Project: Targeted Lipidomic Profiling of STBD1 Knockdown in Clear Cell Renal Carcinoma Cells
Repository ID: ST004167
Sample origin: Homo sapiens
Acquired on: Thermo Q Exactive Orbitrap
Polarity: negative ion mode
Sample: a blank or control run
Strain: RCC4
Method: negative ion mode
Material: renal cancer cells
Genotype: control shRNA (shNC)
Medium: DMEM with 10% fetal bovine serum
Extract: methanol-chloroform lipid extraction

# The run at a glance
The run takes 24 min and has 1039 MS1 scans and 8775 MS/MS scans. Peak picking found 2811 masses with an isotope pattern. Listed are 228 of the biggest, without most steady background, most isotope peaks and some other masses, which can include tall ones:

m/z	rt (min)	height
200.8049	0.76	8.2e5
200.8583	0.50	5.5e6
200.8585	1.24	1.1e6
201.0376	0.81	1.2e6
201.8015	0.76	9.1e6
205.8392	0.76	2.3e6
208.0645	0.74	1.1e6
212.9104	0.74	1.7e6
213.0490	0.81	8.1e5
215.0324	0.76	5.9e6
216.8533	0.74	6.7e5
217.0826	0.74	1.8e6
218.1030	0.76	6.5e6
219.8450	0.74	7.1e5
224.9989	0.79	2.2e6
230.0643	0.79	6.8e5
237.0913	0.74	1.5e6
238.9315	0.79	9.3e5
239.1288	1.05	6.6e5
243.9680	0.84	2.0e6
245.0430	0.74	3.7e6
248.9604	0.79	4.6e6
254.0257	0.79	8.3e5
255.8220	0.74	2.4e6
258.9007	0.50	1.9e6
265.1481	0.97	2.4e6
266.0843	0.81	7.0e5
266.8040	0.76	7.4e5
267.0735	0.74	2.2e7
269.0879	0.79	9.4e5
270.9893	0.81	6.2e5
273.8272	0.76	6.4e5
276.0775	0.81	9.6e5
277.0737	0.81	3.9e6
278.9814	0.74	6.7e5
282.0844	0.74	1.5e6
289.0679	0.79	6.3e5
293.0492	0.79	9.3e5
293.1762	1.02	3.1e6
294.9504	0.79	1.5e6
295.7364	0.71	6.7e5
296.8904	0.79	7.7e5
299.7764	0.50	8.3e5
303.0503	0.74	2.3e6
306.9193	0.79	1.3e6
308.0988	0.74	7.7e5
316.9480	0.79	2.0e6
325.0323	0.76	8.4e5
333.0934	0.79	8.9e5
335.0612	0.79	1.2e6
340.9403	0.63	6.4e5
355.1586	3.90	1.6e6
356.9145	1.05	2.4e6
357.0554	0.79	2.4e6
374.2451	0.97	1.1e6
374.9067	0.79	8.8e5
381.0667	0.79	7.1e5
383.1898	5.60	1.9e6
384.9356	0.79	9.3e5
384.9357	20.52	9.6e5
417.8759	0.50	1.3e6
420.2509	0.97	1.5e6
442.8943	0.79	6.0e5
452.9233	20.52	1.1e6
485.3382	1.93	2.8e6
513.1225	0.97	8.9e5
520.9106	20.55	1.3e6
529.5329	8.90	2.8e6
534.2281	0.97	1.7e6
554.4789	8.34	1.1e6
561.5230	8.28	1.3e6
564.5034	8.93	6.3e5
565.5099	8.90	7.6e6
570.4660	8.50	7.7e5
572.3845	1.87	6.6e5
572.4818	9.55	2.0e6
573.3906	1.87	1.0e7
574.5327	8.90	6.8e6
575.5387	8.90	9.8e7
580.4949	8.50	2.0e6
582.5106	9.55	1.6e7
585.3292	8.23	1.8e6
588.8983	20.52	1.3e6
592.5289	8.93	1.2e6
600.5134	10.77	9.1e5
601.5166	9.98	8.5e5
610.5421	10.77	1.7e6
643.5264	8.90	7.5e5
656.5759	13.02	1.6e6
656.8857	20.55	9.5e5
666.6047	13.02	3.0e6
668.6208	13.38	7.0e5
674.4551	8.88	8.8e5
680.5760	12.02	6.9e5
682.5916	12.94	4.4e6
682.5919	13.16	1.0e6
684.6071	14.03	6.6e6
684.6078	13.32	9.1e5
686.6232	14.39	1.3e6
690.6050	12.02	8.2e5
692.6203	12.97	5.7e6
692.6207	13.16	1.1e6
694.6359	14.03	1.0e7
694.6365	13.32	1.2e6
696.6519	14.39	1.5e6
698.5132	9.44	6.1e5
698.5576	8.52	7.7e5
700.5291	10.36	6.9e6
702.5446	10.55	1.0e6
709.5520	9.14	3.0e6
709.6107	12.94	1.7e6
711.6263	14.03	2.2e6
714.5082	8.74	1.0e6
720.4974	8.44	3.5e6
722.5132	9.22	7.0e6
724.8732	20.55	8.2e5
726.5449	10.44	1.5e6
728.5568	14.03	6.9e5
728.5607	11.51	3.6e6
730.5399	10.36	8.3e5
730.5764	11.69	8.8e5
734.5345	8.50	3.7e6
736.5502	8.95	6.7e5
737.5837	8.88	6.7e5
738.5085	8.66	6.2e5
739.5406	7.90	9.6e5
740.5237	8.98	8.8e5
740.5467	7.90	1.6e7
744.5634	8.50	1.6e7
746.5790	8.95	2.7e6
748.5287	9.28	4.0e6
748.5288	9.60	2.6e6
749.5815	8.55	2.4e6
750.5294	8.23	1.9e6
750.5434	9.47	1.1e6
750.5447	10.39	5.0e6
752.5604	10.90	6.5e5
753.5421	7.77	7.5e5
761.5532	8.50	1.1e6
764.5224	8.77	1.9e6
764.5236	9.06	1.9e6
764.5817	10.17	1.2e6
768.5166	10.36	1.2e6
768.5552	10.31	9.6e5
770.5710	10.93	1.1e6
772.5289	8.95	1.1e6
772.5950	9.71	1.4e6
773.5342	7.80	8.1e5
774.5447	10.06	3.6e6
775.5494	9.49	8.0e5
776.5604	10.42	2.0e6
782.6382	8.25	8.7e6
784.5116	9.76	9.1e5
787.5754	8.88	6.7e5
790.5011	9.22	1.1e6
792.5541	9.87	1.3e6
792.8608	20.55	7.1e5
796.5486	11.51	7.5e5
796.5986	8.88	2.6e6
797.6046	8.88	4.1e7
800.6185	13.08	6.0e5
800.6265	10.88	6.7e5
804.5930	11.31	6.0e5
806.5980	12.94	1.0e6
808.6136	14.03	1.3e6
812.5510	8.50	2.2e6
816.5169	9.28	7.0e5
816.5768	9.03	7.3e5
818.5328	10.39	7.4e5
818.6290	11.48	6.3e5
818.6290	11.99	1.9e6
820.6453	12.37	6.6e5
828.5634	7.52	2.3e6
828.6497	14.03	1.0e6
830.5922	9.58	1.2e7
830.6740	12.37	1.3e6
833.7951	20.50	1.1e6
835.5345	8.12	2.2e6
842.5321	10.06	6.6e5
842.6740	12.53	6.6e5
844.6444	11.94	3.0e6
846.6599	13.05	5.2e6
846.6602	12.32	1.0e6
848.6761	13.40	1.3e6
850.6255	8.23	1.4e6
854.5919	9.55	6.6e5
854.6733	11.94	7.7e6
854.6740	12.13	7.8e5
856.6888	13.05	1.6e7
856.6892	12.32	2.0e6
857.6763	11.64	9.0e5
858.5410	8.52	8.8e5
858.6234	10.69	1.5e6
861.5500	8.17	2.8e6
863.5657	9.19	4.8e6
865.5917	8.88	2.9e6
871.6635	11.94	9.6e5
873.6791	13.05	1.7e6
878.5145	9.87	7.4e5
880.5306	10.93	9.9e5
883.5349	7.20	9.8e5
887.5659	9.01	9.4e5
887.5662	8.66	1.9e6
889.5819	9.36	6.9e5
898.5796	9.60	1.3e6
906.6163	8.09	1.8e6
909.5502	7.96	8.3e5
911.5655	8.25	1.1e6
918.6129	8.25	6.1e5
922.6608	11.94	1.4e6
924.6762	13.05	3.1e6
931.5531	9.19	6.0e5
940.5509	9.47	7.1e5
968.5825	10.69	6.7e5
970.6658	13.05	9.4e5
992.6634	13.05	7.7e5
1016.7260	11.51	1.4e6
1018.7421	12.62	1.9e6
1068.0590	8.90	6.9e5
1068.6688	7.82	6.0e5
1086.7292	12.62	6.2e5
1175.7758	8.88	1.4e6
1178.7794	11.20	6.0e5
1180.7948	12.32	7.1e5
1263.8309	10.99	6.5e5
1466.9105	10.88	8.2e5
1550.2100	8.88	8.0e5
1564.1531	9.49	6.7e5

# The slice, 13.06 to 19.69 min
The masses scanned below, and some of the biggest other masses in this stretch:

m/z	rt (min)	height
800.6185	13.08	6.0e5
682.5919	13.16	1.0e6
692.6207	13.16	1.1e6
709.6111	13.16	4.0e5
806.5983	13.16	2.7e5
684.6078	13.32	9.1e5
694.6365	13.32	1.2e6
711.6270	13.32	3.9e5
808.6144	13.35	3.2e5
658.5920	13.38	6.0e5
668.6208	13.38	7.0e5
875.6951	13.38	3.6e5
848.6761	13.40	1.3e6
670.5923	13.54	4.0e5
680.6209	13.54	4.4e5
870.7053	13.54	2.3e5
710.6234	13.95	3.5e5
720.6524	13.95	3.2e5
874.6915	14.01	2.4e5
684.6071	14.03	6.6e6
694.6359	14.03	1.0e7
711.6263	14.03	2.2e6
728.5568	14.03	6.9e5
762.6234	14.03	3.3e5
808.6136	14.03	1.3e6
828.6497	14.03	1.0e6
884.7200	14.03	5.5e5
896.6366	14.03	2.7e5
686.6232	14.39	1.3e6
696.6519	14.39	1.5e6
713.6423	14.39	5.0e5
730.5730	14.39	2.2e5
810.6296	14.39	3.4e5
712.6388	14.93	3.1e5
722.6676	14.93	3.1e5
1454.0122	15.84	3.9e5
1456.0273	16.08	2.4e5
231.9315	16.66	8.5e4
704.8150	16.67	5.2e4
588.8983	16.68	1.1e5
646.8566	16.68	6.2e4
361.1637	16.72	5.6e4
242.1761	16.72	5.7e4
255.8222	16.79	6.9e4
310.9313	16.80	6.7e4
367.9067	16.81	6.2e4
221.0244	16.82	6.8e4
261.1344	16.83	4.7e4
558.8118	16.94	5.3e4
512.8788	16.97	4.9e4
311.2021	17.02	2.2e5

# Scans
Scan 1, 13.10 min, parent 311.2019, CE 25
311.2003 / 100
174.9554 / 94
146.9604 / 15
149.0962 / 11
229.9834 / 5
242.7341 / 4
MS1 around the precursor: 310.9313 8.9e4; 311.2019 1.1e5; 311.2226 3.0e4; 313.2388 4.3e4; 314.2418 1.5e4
Tentative composition C21H27O2-. The spectrum may be mixed.

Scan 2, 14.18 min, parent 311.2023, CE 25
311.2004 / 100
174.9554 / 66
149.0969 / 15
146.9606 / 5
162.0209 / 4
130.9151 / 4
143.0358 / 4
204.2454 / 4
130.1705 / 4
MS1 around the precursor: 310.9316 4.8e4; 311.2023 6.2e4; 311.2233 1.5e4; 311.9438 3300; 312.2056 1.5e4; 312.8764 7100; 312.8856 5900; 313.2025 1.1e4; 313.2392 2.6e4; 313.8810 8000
Tentative composition C21H27O2-. The spectrum may be mixed.

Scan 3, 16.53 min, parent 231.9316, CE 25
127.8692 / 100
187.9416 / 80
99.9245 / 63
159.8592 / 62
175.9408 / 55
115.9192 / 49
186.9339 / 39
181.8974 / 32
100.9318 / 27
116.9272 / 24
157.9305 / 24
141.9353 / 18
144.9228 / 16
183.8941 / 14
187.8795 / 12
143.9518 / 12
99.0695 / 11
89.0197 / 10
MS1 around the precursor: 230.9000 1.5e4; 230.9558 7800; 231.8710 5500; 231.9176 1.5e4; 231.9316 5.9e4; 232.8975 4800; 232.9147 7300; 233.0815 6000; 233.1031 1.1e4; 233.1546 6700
Reads as inorganic or metal-containing ion.

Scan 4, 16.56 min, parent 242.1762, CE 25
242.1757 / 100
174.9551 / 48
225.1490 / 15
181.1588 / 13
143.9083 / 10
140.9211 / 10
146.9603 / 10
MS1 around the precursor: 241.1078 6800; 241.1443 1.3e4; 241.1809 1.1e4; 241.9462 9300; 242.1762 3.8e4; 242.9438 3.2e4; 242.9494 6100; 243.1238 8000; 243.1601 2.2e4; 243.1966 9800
Tentative composition C13H24NO3-. The call may need more than this one scan.

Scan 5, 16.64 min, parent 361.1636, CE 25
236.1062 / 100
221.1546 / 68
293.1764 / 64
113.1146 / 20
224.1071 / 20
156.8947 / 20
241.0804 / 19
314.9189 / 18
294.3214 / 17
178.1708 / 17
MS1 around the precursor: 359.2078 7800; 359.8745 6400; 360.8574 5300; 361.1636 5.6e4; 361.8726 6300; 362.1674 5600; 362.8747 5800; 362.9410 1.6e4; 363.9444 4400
Ion C18H26NaO6-, likely [M-H+HCOONa]- of C17H26O4; structure open. This ion alone may not settle the call.
Peak assignments: 293.1764 C17H25O4- loss of CHNaO2; 236.1062 C13H16O4-•; 221.1546 C14H21O2-

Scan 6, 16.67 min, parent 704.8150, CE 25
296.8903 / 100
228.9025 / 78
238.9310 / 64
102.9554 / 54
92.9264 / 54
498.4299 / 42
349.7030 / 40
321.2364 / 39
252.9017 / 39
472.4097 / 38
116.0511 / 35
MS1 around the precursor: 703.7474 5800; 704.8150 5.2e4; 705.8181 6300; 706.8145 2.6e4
Reads as salt cluster ion (C9H9O18Cl2Na10-). This scan alone may not settle the call.

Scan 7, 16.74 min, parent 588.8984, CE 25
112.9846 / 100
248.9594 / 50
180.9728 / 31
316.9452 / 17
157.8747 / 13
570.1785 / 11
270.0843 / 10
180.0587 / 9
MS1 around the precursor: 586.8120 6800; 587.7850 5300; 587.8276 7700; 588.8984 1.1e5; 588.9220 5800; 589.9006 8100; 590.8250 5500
Reads as inorganic or metal-containing ion.

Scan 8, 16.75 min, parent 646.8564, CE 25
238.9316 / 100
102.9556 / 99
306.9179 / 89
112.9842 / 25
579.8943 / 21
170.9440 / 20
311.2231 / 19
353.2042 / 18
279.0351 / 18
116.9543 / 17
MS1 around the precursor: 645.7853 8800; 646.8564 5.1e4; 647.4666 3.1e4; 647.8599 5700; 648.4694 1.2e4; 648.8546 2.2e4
Reads as inorganic or metal-containing ion.

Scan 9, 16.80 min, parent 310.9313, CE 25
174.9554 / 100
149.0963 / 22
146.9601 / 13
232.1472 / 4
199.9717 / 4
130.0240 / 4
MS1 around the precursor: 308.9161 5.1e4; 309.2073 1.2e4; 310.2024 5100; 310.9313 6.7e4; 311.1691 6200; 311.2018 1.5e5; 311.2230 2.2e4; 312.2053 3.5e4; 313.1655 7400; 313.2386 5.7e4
Reads as inorganic or metal-containing ion. The spectrum may be mixed.

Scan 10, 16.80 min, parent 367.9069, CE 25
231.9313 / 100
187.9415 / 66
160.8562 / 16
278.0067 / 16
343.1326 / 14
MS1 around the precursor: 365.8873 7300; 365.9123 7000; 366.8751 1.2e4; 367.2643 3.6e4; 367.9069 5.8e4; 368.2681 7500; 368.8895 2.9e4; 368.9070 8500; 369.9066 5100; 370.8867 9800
Reads as inorganic or metal-containing ion.

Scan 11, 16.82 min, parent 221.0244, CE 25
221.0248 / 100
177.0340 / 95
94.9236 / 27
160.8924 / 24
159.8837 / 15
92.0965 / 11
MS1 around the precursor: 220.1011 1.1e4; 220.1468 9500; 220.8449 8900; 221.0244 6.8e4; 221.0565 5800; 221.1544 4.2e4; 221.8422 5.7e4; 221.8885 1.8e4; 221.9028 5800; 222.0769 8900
Reads as inorganic or metal-containing ion.

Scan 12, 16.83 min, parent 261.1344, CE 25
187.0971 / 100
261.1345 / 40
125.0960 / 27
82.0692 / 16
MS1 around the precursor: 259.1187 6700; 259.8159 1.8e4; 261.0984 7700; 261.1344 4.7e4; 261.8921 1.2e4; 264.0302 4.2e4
Ion formula C12H21O6-; adduct and structure open.
Peak assignments: 261.1345 C12H21O6- precursor; 187.0971 C9H15O4- loss of C3H6O2

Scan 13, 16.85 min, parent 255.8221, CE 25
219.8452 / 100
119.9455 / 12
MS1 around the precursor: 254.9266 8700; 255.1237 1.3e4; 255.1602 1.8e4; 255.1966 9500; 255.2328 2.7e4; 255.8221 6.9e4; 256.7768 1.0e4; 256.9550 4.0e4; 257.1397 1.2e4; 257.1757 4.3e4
Reads as inorganic or metal-containing ion. This scan alone may not settle the call.

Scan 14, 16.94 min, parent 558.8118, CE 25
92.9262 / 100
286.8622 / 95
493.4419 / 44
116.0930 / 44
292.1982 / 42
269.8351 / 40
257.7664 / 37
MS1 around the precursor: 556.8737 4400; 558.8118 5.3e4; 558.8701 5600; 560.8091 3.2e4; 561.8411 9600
Reads as inorganic or metal-containing ion.

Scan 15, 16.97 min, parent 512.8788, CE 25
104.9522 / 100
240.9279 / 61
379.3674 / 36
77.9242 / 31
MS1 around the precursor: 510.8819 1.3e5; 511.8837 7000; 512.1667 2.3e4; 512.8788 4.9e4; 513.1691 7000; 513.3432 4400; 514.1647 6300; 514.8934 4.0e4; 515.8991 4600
Reads as inorganic or metal-containing ion.

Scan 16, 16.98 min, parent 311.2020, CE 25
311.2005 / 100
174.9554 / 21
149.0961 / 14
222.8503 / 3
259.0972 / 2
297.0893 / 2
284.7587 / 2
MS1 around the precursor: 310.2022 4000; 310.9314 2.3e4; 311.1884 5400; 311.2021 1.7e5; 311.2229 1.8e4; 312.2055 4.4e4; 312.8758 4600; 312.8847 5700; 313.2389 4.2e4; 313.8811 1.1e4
Ion C21H27O2-, likely [M-H]- of C21H28O2; structure open.

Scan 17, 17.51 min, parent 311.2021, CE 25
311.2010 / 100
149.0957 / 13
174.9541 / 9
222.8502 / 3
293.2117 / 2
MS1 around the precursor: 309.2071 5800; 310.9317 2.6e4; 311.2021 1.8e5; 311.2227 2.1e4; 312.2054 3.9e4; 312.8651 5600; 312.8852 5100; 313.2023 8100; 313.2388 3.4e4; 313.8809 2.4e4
Ion C21H27O2-, likely [M-H]- of C21H28O2; structure open.

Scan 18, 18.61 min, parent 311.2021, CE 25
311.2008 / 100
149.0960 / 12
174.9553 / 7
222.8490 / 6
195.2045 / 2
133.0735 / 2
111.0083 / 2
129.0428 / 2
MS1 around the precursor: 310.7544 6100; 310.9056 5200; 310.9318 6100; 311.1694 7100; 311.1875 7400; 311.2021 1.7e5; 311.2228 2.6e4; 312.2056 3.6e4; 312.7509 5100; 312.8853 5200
Ion C21H27O2-, likely [M-H]- of C21H28O2; structure open.

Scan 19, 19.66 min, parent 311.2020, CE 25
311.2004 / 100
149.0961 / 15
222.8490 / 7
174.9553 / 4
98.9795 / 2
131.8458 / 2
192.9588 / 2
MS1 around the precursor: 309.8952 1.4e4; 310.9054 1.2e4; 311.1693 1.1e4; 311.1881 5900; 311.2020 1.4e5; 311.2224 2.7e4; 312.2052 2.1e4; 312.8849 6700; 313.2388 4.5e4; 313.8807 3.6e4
Ion C21H27O2-, likely [M-H]- of C21H28O2; structure open.

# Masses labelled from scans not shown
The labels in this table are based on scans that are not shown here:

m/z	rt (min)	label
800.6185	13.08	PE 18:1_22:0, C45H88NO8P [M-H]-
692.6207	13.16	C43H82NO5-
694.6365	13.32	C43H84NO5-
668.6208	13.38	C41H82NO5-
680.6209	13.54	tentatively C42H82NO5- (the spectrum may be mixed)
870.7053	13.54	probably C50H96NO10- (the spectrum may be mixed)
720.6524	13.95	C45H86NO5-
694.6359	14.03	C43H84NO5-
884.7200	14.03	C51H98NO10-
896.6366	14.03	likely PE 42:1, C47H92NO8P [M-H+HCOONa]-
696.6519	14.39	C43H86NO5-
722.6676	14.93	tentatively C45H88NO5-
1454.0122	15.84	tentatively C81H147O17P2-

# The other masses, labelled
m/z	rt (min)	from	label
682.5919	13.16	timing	probably [M+Cl]- of the molecule that gives 692.6207 (C42H81NO3)
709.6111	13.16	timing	probably [M+NO3]- of the molecule that gives 692.6207 (C42H81NO3)
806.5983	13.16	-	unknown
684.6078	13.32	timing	probably [M+Cl]- of the molecule that gives 694.6365 (C42H83NO3)
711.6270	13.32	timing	probably [M+NO3]- of the molecule that gives 694.6365 (C42H83NO3)
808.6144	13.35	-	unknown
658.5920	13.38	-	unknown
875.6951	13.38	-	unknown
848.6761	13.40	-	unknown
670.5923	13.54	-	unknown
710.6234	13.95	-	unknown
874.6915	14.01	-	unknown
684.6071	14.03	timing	probably [M+Cl]- of the molecule that gives 694.6359 (C42H83NO3)
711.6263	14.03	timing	probably [M+NO3]- of the molecule that gives 694.6359 (C42H83NO3)
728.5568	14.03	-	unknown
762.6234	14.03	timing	probably [M+HCOO+HCOONa]- of the molecule that gives 694.6359 (C42H83NO3)
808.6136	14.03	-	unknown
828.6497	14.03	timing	probably [M-H]- of the molecule that gives 896.6366 (likely PE 42:1)
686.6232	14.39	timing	probably [M+Cl]- of the molecule that gives 696.6519 (C42H85NO3)
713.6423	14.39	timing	probably [M+NO3]- of the molecule that gives 696.6519 (C42H85NO3)
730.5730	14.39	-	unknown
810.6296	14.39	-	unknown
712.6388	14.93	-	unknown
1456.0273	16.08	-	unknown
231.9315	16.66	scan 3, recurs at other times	probably an inorganic or metal-containing ion (perhaps background, or a peak's tail)
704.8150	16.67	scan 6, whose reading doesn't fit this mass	unknown
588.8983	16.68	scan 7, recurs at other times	probably an inorganic or metal-containing ion (perhaps background, or a peak's tail)
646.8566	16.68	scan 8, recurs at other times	probably an inorganic or metal-containing ion (perhaps background, or a peak's tail)
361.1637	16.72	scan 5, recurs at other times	probably C17H26O4 [M-H+HCOONa]- (perhaps background, or a peak's tail)
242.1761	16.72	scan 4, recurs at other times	tentatively C13H24NO3- (perhaps background, or a peak's tail)
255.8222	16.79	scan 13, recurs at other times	probably an inorganic or metal-containing ion (perhaps background, or a peak's tail)
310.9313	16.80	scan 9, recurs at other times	probably an inorganic or metal-containing ion (perhaps background, or a peak's tail)
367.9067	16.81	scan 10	probably an inorganic or metal-containing ion
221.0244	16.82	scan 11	probably an inorganic or metal-containing ion
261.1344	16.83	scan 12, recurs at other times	C12H21O6- (perhaps background, or a peak's tail)
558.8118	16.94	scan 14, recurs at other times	probably an inorganic or metal-containing ion (perhaps background, or a peak's tail)
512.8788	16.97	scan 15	probably an inorganic or metal-containing ion
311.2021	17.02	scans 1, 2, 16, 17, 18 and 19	probably C21H28O2 [M-H]-

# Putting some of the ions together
- At 13.16 min, 3 masses probably come from one molecule, C42H81NO3: 692.6207 [M+HCOO]-, 682.5919 [M+Cl]- and 709.6111 [M+NO3]-.
- At 13.32 min, 3 masses probably come from one molecule, C42H83NO3: 694.6365 [M+HCOO]-, 684.6078 [M+Cl]- and 711.6270 [M+NO3]-.
- At 14.03 min, 2 masses probably come from one molecule, likely PE 42:1 (C47H92NO8P): 896.6366 [M-H+HCOONa]- and 828.6497 [M-H]-.
- At 14.03 min, 4 masses probably come from one molecule, C42H83NO3: 694.6359 [M+HCOO]-, 684.6071 [M+Cl]-, 711.6263 [M+NO3]- and 762.6234 [M+HCOO+HCOONa]-.
- At 14.39 min, 3 masses probably come from one molecule, C42H85NO3: 696.6519 [M+HCOO]-, 686.6232 [M+Cl]- and 713.6423 [M+NO3]-.